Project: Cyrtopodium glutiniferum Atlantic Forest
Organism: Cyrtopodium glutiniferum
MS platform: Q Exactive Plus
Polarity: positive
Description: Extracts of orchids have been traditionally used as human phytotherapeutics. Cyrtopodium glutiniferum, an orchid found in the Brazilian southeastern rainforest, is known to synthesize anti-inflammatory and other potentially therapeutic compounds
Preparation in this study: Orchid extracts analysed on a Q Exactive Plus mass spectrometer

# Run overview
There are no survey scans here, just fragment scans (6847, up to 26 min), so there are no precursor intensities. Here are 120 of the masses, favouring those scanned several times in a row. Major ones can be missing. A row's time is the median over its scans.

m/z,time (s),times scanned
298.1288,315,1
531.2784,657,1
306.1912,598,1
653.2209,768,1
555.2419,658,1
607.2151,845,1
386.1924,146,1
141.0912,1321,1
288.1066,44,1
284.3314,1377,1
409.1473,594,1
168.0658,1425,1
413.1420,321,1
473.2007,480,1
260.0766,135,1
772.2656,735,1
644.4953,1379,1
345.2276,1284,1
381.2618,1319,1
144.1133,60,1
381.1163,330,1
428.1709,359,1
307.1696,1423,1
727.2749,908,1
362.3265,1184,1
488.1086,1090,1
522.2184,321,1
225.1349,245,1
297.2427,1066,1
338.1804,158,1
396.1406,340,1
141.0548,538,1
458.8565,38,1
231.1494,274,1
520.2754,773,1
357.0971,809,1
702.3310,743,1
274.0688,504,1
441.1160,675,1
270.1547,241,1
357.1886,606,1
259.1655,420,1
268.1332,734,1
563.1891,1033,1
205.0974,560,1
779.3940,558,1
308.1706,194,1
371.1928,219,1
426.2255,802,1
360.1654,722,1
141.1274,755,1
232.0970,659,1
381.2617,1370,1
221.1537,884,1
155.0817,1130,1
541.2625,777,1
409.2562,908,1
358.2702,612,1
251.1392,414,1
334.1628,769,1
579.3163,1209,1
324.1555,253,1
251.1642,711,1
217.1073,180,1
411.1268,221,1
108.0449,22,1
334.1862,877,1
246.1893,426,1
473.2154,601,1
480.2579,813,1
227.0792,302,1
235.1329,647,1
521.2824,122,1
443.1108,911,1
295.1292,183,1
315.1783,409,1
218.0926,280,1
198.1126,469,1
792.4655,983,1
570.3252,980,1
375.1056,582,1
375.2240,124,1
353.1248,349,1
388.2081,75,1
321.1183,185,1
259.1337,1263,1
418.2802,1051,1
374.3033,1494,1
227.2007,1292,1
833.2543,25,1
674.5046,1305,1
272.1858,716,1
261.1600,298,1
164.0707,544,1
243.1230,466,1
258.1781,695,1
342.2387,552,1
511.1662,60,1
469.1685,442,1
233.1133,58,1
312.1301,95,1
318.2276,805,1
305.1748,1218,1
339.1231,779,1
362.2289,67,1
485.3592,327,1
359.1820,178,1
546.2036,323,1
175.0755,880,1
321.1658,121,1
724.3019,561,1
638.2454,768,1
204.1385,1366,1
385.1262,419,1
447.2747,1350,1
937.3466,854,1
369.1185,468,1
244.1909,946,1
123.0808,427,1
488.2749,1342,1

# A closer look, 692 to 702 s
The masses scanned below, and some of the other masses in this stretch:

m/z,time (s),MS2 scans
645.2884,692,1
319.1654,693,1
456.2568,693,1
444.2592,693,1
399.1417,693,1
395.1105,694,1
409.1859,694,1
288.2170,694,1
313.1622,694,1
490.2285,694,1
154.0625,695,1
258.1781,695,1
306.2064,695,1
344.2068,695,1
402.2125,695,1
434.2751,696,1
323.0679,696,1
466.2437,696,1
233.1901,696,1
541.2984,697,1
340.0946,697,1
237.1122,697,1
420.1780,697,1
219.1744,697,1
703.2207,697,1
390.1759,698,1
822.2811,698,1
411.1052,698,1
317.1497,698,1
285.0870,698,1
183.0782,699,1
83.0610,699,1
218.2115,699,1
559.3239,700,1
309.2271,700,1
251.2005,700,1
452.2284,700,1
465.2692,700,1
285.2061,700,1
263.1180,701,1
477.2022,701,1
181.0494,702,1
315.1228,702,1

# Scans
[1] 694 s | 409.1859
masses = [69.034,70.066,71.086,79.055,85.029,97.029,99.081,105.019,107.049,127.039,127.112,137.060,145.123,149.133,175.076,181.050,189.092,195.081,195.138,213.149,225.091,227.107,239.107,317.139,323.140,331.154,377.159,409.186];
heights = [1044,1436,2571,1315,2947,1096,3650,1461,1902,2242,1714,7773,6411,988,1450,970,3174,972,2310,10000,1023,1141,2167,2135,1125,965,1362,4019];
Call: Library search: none. No formula scored well. Fragments with one fitting formula: 149.133 C11H17+, 145.123 C8H17O2+, 127.112 C8H15O+, 127.039 C6H7O3+, 107.049 C7H7O+, 105.019 C3H5O4+, 99.081 C6H11O+, 97.029 C5H5O2+, 85.029 C4H5O2+, 79.055 C6H7+, 71.086 C5H11+, 69.034 C4H5O+.

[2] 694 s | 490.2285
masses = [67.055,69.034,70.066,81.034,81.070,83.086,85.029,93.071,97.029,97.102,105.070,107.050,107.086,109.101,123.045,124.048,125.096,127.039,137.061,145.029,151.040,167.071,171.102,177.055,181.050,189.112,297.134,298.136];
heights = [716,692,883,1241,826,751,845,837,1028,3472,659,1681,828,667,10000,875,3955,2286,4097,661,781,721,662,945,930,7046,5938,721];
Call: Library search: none. No formula scored well. Fragments with one fitting formula: 171.102 C9H15O3+, 137.061 C8H9O2+, 127.039 C6H7O3+, 125.096 C8H13O+, 123.045 C7H7O2+, 109.101 C8H13+, 107.086 C8H11+, 107.050 C7H7O+, 105.070 C8H9+, 97.102 C7H13+, 97.029 C5H5O2+, 93.071 C7H9+, 85.029 C4H5O2+, 83.086 C6H11+, 81.070 C6H9+, 81.034 C5H5O+, 70.066 C4H8N+, 69.034 C4H5O+, 67.055 C5H7+.

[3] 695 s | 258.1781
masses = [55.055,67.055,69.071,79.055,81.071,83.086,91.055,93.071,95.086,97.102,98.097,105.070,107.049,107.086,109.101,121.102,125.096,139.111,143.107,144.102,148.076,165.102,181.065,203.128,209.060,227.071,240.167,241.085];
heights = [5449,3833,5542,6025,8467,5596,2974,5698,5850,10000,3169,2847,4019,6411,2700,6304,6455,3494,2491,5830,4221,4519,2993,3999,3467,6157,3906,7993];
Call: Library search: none. No formula scored well.

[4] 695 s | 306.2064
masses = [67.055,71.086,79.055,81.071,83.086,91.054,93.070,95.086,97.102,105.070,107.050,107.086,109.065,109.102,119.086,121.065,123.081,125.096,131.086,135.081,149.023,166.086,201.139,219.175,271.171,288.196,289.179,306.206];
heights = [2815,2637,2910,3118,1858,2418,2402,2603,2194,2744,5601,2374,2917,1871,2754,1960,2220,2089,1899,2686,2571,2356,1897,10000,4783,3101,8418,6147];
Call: Ion formula C18H28NO3+; adduct and structure open.
Assigned peaks:
  306.206 = precursor
  288.196 = C18H26NO2+ (H2O lost)
  271.171 = C18H23O2+ (H2O + NH3 lost)
  219.175 = C15H23O+ (C3H5NO2 lost)
  166.086 = C9H12NO2+
  149.023 = C8H5O3+
  135.081 = C9H11O+
  131.086 = C10H11+
  125.096 = C8H13O+
  123.081 = C8H11O+
  121.065 = C8H9O+
  119.086 = C9H11+
  109.102 = C8H13+
  109.065 = C7H9O+
  107.086 = C8H11+
  107.050 = C7H7O+
  105.070 = C8H9+
  97.102 = C7H13+
  95.086 = C7H11+
  93.070 = C7H9+
  91.054 = C7H7+
  83.086 = C6H11+
  81.071 = C6H9+
  79.055 = C6H7+
  71.086 = C5H11+
  67.055 = C5H7+

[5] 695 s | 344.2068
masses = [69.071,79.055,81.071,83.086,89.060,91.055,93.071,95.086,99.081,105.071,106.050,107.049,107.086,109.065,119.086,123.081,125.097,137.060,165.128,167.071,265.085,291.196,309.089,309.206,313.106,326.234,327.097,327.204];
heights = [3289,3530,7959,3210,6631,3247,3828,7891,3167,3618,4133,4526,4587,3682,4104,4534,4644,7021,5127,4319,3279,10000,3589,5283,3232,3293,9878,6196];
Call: Likely formula C17H29NO6 ([M+H]+, ion C17H30NO6+).
Assigned peaks:
  167.071 = C9H11O3+
  165.128 = C11H17O+
  137.060 = C8H9O2+
  125.097 = C8H13O+
  123.081 = C8H11O+
  119.086 = C9H11+
  109.065 = C7H9O+
  107.086 = C8H11+
  107.049 = C7H7O+
  106.050 = C3H8NO3+
  105.071 = C8H9+
  99.081 = C6H11O+
  95.086 = C7H11+
  93.071 = C7H9+
  91.055 = C7H7+
  89.060 = C4H9O2+
  83.086 = C6H11+
  81.071 = C6H9+
  79.055 = C6H7+
  69.071 = C5H9+

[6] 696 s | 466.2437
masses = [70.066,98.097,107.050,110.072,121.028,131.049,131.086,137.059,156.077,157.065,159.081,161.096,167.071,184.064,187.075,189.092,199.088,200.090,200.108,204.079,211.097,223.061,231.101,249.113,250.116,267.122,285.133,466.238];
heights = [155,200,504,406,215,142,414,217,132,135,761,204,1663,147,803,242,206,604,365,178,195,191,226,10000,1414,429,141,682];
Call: Tentative composition C24H36NO8+.
Assigned peaks:
  249.113 = C14H17O4+
  187.075 = C12H11O2+
  167.071 = C9H11O3+
  159.081 = C11H11O+
  131.086 = C10H11+
  107.050 = C7H7O+

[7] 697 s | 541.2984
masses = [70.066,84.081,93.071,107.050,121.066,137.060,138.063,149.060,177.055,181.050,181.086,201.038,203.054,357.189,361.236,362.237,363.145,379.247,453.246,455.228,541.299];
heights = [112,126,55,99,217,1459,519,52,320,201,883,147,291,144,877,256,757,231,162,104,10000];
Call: Likely formula C26H46O10 ([M+Na]+, ion C26H46NaO10+).
Assigned peaks:
  541.299 = precursor
  455.228 = C21H36NaO9+ (C5H10O lost)
  453.246 = C22H38NaO8+ (C4H8O2 lost)
  379.247 = C20H36NaO5+
  361.236 = C20H34NaO4+
  357.189 = C16H30NaO7+
  203.054 = C6H12NaO6+
  201.038 = C6H10NaO6+
  181.086 = C10H13O3+
  181.050 = C9H9O4+
  177.055 = C10H9O3+
  137.060 = C8H9O2+
  121.066 = C8H9O+
  107.050 = C7H7O+

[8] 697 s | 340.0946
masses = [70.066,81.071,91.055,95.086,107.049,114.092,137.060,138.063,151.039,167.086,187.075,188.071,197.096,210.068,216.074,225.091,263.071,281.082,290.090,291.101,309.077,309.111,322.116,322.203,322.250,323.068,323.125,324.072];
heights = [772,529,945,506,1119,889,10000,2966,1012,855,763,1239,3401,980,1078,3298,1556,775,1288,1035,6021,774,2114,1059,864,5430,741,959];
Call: Tentative composition C15H19NO6P+. This ion alone may not settle the call.
Assigned peaks:
  323.068 = C15H16O6P+ (NH3 lost)
  309.077 = C14H16NO5P+•
  263.071 = C13H14NO3P+•
  197.096 = C14H13O+
  188.071 = C11H10NO2+
  167.086 = C13H11+
  151.039 = C8H7O3+
  137.060 = C8H9O2+
  107.049 = C7H7O+
  95.086 = C7H11+
  91.055 = C7H7+
  81.071 = C6H9+

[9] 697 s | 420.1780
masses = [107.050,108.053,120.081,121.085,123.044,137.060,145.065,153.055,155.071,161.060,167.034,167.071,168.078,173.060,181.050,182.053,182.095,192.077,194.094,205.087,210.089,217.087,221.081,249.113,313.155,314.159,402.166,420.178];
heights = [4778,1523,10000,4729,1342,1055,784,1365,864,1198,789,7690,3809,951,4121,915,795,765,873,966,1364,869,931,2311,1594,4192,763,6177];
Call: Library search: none. Ranked ion formulas (unconfirmed): C20H26N3O7+ 0.13. Fragments with one fitting formula: 168.078 C7H10N3O2+, 155.071 C8H11O3+, 153.055 C8H9O3+, 123.044 C7H7O2+, 120.081 C8H10N+, 107.050 C7H7O+.

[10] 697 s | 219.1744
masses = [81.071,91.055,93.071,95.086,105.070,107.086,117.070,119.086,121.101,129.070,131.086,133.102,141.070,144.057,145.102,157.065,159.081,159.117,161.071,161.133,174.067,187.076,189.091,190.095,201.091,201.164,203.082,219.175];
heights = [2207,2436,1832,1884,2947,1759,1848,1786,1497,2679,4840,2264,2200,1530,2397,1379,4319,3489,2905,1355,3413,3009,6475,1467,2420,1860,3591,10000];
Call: Ion formula C15H23O+; adduct and structure open.
Assigned peaks:
  219.175 = precursor
  201.164 = C15H21+ (H2O lost)
  161.133 = C12H17+ (C3H6O lost)
  159.117 = C12H15+ (C3H8O lost)
  145.102 = C11H13+ (C4H10O lost)
  133.102 = C10H13+ (C5H10O lost)
  131.086 = C10H11+ (C5H12O lost)
  121.101 = C9H13+ (C6H10O lost)
  119.086 = C9H11+
  117.070 = C9H9+
  107.086 = C8H11+
  105.070 = C8H9+
  95.086 = C7H11+
  93.071 = C7H9+
  91.055 = C7H7+
  81.071 = C6H9+

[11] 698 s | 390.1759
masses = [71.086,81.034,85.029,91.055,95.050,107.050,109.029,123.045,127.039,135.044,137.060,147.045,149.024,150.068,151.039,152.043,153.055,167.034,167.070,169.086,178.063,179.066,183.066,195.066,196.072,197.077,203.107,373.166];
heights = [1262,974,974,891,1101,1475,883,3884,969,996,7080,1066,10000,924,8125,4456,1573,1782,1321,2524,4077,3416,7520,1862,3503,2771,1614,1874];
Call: Likely formula C17H24O9 ([M+NH4]+, ion C17H28NO9+).
Assigned peaks:
  203.107 = C13H15O2+
  195.066 = C10H11O4+
  183.066 = C9H11O4+
  178.063 = C10H10O3+•
  169.086 = C9H13O3+
  167.070 = C9H11O3+
  167.034 = C8H7O4+
  153.055 = C8H9O3+
  151.039 = C8H7O3+
  149.024 = C8H5O3+
  147.045 = C9H7O2+
  137.060 = C8H9O2+
  135.044 = C8H7O2+
  127.039 = C6H7O3+
  123.045 = C7H7O2+
  109.029 = C6H5O2+
  107.050 = C7H7O+
  95.050 = C6H7O+
  91.055 = C7H7+
  85.029 = C4H5O2+
  81.034 = C5H5O+
  71.086 = C5H11+

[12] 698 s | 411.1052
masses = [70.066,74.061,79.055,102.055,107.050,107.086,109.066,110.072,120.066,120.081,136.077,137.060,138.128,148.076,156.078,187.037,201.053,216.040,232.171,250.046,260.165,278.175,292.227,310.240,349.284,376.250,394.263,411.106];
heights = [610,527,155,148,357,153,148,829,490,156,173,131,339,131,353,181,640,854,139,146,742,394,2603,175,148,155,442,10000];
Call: Appears at about the same time as scan 11, and together they fit one molecule, C17H24O9, as [M+NH4]+ there and [M+K]+ here. Going by this scan only: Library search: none. No formula scored well. Fragments with one fitting formula: 156.078 C6H10N3O2+, 138.128 C9H16N+, 136.077 C8H10NO+, 120.081 C8H10N+, 120.066 C4H10NO3+, 110.072 C5H8N3+, 109.066 C7H9O+, 107.086 C8H11+, 107.050 C7H7O+, 102.055 C4H8NO2+, 79.055 C6H7+, 74.061 C3H8NO+.

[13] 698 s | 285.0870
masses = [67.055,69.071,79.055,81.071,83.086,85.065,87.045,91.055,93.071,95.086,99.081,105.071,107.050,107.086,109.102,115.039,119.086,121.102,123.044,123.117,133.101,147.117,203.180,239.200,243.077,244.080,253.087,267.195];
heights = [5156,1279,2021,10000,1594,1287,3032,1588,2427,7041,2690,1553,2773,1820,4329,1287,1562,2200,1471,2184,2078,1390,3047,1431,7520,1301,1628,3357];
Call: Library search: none. Ranked ion formulas (unconfirmed): C15H13N2O4+ 0.54. Top candidate: [M+H]+ of C15H12N2O4. Under C15H13N2O4+: fragments: 243.077 C13H11N2O3+, 123.044 C7H7O2+, 115.039 C5H7O3+, 107.050 C7H7O+, 105.071 C8H9+, 93.071 C7H9+, 91.055 C7H7+, 87.045 C4H7O2+, 79.055 C6H7+, 67.055 C5H7+. Losses from the precursor: C2H2O to 243.077.

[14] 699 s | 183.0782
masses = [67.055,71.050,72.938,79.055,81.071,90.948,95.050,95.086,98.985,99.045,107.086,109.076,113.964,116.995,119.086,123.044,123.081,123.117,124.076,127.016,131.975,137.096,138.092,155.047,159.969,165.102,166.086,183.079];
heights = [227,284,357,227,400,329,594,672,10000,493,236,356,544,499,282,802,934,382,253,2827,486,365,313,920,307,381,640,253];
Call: [M+H]+ of C6H15O4P; best candidate, uncertain: Triethyl phosphate, CCOP(=O)(OCC)OCC. The call may need more than this one scan.
Assigned peaks:
  183.079 = precursor
  155.047 = C4H12O4P+ (C2H4 lost)
  127.016 = C2H8O4P+ (C4H8 lost)
  98.985 = H4O4P+ (C6H12 lost)
  95.050 = C6H7O+
Possible structures for C6H15O4P [M+H]+ (probability):
  0.69 Triethyl phosphate, CCOP(=O)(OCC)OCC
  0.31 something else

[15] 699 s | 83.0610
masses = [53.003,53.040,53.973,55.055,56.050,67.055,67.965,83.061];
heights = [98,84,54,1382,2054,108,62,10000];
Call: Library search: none. No formula scored well. Losses from the precursor: HCN to 56.050.

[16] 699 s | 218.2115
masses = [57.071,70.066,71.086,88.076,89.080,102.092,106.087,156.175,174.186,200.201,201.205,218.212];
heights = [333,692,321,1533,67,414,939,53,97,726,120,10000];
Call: [M+H]+ of C12H27NO2; best candidate, uncertain: 2-[2-hydroxyethyl(octyl)amino]ethanol, CCCCCCCCN(CCO)CCO. Class: Organonitrogen compounds.
Assigned peaks:
  218.212 = precursor
  200.201 = C12H26NO+ (H2O lost)
  174.186 = C10H24NO+ (C2H4O lost)
  106.087 = C4H12NO2+
  102.092 = C5H12NO+
  88.076 = C4H10NO+
  71.086 = C5H11+
  70.066 = C4H8N+
  57.071 = C4H9+
Possible structures (probability):
  0.60 2-[2-hydroxyethyl(octyl)amino]ethanol, CCCCCCCCN(CCO)CCO as [M+H]+
  0.07 Dodecanoic acid, CCCCCCCCCCCC(=O)O as [M+NH4]+
  0.33 something else

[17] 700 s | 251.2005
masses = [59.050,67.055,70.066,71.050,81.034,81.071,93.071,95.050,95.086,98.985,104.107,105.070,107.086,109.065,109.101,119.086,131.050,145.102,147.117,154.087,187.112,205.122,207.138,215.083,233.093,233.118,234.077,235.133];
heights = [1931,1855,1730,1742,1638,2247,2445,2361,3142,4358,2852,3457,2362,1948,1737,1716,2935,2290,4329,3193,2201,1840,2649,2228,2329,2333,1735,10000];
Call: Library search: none. No formula scored well. Fragments with one fitting formula: 147.117 C11H15+, 119.086 C9H11+, 109.101 C8H13+, 109.065 C7H9O+, 107.086 C8H11+, 105.070 C8H9+, 95.086 C7H11+, 95.050 C6H7O+, 93.071 C7H9+, 81.071 C6H9+, 81.034 C5H5O+, 67.055 C5H7+.

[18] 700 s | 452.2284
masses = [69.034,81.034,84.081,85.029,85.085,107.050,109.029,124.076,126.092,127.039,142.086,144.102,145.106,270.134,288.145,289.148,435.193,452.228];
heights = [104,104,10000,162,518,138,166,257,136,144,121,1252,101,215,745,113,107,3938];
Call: Likely formula C23H33NO8 ([M+H]+, ion C23H34NO8+).
Assigned peaks:
  452.228 = precursor
  288.145 = C13H22NO6+
  144.102 = C7H14NO2+
  84.081 = C5H10N+

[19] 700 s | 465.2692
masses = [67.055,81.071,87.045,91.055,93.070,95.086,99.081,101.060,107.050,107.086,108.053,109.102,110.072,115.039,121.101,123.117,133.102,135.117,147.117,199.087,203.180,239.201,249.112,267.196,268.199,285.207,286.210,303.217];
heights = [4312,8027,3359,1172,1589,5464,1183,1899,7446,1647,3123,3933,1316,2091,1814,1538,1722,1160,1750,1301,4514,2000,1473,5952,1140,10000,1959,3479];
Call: Likely formula C22H40O10 ([M+H]+, ion C22H41O10+).
Assigned peaks:
  303.217 = C16H31O5+
  285.207 = C16H29O4+
  267.196 = C16H27O3+
  249.112 = C14H17O4+
  239.201 = C15H27O2+
  203.180 = C15H23+
  147.117 = C11H15+
  135.117 = C10H15+
  133.102 = C10H13+
  123.117 = C9H15+
  121.101 = C9H13+
  115.039 = C5H7O3+
  109.102 = C8H13+
  107.086 = C8H11+
  107.050 = C7H7O+
  101.060 = C5H9O2+
  99.081 = C6H11O+
  95.086 = C7H11+
  93.070 = C7H9+
  91.055 = C7H7+
  87.045 = C4H7O2+
  81.071 = C6H9+
  67.055 = C5H7+

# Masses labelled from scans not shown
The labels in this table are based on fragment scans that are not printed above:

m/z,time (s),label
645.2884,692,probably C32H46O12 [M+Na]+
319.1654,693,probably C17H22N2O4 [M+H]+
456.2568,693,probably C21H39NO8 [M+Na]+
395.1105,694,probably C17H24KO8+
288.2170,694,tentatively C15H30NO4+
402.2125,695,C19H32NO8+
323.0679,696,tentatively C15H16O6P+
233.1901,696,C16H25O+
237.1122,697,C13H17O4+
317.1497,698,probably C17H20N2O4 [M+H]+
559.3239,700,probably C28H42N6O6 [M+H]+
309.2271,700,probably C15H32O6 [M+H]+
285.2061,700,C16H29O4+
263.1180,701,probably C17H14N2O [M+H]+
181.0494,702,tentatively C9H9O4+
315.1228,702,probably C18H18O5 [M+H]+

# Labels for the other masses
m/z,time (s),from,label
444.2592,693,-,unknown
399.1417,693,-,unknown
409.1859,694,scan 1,unknown
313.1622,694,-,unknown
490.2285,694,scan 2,unknown
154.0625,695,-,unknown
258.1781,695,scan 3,unknown
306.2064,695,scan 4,C18H28NO3+
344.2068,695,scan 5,probably C17H29NO6 [M+H]+
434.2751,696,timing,probably [M+H]+ of the molecule that gives 456.2568 (C21H39NO8)
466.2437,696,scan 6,tentatively C24H36NO8+
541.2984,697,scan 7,probably C26H46O10 [M+Na]+
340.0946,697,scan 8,tentatively C15H19NO6P+
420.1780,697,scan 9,unknown
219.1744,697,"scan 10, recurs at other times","C15H23O+ (perhaps background, or a peak's tail)"
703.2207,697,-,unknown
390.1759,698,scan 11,probably C17H24O9 [M+NH4]+
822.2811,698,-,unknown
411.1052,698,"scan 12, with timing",probably [M+K]+ of the molecule that gives 390.1759 (C17H24O9)
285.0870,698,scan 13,unknown
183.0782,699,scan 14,"tentatively Triethyl phosphate, C6H15O4P [M+H]+, usually a lab contaminant"
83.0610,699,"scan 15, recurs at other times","unknown (perhaps background, or a peak's tail)"
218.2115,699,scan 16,"tentatively 2-[2-hydroxyethyl(octyl)amino]ethanol, C12H27NO2 [M+H]+, usually a lab contaminant"
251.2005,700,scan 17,unknown
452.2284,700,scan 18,probably C23H33NO8 [M+H]+
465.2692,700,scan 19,probably C22H40O10 [M+H]+
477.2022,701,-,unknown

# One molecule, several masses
- At 693 s, 2 masses probably come from one molecule, C21H39NO8: 456.2568 [M+Na]+ and 434.2751 [M+H]+.
- At 698 s, 2 masses probably come from one molecule, C17H24O9: 390.1759 [M+NH4]+ and 411.1052 [M+K]+.